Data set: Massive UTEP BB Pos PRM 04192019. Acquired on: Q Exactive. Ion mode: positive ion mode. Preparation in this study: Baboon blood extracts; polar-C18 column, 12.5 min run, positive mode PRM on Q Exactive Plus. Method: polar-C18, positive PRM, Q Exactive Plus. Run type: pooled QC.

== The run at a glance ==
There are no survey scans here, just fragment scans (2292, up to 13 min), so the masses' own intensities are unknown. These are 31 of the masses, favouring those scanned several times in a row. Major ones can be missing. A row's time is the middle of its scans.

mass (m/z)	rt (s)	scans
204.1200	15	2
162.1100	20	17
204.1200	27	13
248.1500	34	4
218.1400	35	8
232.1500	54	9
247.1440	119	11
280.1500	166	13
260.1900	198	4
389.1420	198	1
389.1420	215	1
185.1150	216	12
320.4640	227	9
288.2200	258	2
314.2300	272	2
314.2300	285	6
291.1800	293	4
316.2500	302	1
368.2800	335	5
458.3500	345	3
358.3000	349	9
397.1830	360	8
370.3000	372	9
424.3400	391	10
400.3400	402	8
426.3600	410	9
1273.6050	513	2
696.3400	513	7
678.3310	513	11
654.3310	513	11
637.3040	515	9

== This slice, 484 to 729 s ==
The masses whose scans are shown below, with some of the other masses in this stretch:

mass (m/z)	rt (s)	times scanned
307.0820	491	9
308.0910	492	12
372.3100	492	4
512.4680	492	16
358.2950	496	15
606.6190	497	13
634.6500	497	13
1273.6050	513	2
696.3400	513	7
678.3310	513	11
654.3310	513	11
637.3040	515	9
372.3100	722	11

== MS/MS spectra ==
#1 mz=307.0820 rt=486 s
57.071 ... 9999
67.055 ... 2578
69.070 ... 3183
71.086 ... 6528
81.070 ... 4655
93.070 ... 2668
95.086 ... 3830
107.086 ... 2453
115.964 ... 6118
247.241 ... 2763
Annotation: Small ions: 107.086 C8H11+, 95.086 C7H11+, 93.070 C7H9+, 81.070 C6H9+, 71.086 C5H11+, 69.070 C5H9+, 67.055 C5H7+, 57.071 C4H9+.

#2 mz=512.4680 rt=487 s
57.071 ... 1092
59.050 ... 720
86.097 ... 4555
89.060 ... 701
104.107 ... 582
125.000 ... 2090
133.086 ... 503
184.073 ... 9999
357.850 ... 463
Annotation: Small ions: 104.107 C5H14NO+, 89.060 C4H9O2+, 86.097 C5H12N+, 59.050 C3H7O+, 57.071 C4H9+.

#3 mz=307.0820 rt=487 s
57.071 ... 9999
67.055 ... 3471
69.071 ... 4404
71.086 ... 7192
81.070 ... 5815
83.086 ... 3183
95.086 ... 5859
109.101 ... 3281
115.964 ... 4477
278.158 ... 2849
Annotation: Formula candidates: C15H15O7+, score 0.50. Assuming C15H15O7+: fragment formulas: 95.086 C7H11+, 81.070 C6H9+, 69.071 C5H9+, 67.055 C5H7+, 57.071 C4H9+.

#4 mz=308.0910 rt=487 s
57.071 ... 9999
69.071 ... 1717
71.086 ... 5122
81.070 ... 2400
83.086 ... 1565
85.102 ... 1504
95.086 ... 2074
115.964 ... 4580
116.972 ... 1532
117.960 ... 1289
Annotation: Small ions: 95.086 C7H11+, 85.102 C6H13+, 83.086 C6H11+, 81.070 C6H9+, 71.086 C5H11+, 69.071 C5H9+, 57.071 C4H9+.

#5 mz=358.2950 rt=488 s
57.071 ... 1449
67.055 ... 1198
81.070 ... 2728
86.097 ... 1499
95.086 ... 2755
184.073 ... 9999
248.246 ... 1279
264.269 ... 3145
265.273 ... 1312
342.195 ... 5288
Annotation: Small ions: 95.086 C7H11+, 86.097 C5H12N+, 81.070 C6H9+, 67.055 C5H7+, 57.071 C4H9+.

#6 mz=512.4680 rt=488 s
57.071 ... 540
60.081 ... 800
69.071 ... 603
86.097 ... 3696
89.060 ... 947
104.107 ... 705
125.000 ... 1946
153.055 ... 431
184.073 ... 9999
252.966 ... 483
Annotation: Small ions: 104.107 C5H14NO+, 89.060 C4H9O2+, 86.097 C5H12N+, 69.071 C5H9+, 60.081 C3H10N+, 57.071 C4H9+.

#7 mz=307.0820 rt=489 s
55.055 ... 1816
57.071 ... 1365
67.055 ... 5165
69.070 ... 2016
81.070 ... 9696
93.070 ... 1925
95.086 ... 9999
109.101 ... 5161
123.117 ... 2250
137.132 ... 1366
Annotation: Formula candidates: C15H15O7+, score 0.65. Assuming C15H15O7+: peaks explained: 95.086 C7H11+, 93.070 C7H9+, 81.070 C6H9+, 69.070 C5H9+, 67.055 C5H7+, 57.071 C4H9+, 55.055 C4H7+.

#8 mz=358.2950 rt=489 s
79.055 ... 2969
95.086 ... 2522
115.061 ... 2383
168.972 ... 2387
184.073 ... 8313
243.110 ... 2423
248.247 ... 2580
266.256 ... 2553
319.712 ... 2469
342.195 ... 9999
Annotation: Small ions: 95.086 C7H11+, 79.055 C6H7+.

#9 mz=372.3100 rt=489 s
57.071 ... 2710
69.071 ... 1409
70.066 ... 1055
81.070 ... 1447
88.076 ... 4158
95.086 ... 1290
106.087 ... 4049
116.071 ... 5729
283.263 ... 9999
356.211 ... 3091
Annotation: Composition C21H42NO4+; not identified further. This scan alone may not settle the call. (p = 0.94).
Peak formulas, by exact mass:
m/z 57.071 C4H9+
m/z 69.071 C5H9+
m/z 70.066 C4H8N+
m/z 81.070 C6H9+
m/z 88.076 C4H10NO+
m/z 95.086 C7H11+
m/z 106.087 C4H12NO2+
m/z 116.071 C5H10NO2+
m/z 283.263 C18H35O2+ loss of C3H7NO2

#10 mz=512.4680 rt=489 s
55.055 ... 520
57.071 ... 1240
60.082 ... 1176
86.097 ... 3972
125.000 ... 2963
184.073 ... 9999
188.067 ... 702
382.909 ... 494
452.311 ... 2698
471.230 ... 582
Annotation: Small ions: 86.097 C5H12N+, 60.082 C3H10N+, 57.071 C4H9+, 55.055 C4H7+.

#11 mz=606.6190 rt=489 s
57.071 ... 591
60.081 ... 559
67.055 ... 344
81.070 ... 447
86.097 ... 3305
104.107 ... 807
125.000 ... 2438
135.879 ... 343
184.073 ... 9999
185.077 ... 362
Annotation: Small ions: 104.107 C5H14NO+, 86.097 C5H12N+, 60.081 C3H10N+, 57.071 C4H9+.

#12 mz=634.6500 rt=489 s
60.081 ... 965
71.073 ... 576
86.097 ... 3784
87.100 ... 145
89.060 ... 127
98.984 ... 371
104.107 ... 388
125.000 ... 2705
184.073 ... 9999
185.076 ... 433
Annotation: Small ions: 86.097 C5H12N+, 60.081 C3H10N+.

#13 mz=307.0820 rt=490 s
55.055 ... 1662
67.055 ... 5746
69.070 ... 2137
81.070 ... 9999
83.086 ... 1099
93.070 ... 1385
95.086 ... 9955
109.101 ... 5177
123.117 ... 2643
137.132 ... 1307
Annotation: Formula candidates: C15H15O7+, score 0.65. Assuming C15H15O7+: fragment formulas: 95.086 C7H11+, 93.070 C7H9+, 81.070 C6H9+, 69.070 C5H9+, 67.055 C5H7+, 55.055 C4H7+.

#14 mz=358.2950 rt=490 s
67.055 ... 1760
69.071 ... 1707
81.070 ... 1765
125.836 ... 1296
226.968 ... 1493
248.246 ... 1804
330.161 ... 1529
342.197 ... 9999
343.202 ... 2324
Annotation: Best ion formula, uncertain: C20H40NO4+. This scan alone may not settle the call.

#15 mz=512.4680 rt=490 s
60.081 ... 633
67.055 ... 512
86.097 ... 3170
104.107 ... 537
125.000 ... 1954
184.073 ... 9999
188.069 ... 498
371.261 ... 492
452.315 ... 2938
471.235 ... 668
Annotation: Small ions: 104.107 C5H14NO+, 86.097 C5H12N+, 67.055 C5H7+, 60.081 C3H10N+.

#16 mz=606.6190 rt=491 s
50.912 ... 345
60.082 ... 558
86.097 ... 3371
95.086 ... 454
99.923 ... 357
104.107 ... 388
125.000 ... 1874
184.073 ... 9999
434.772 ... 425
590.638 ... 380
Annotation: Small ions: 86.097 C5H12N+, 60.082 C3H10N+.

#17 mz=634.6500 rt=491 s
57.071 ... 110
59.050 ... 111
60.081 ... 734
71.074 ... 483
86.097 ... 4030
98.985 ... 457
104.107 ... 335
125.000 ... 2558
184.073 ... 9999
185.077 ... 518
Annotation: Small ions: 86.097 C5H12N+, 60.081 C3H10N+.

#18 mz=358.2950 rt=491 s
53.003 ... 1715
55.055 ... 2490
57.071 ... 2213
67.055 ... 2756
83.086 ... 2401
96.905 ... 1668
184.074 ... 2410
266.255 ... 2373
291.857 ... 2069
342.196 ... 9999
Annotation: Composition C20H40NO4+; not identified further. This scan alone may not settle the call.

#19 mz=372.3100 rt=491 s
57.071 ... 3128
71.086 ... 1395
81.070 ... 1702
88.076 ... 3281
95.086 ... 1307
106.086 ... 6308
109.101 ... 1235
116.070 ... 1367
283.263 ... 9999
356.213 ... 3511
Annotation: Best ion formula, uncertain: C21H42NO4+. This scan alone may not settle the call. (p = 0.81).
Peak formulas, by exact mass:
m/z 57.071 C4H9+
m/z 71.086 C5H11+
m/z 81.070 C6H9+
m/z 95.086 C7H11+
m/z 109.101 C8H13+
m/z 283.263 C18H35O2+ loss of C3H7NO2

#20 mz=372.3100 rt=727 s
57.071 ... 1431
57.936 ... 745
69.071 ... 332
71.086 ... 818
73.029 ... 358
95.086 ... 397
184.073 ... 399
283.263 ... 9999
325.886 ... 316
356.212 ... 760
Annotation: Composition C21H42NO4+; not identified further. (p = 0.98).
Peak formulas, by exact mass:
m/z 57.071 C4H9+
m/z 71.086 C5H11+
m/z 283.263 C18H35O2+ loss of C3H7NO2

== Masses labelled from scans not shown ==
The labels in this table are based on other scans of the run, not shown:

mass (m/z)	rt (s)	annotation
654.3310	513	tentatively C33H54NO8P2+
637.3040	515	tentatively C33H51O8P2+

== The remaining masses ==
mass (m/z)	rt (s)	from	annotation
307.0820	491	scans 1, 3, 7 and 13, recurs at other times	unassigned (perhaps background, or a peak's tail)
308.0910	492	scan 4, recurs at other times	unassigned (perhaps background, or a peak's tail)
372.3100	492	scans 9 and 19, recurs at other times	probably C21H42NO4+ (perhaps background, or a peak's tail)
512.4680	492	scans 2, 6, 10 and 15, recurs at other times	unassigned (perhaps background, or a peak's tail)
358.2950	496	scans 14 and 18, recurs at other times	tentatively C20H40NO4+ (perhaps background, or a peak's tail)
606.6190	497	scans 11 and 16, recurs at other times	unassigned (perhaps background, or a peak's tail)
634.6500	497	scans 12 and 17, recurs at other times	unassigned (perhaps background, or a peak's tail)
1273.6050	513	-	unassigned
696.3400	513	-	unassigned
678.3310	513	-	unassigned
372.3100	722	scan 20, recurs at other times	C21H42NO4+ (perhaps background, or a peak's tail)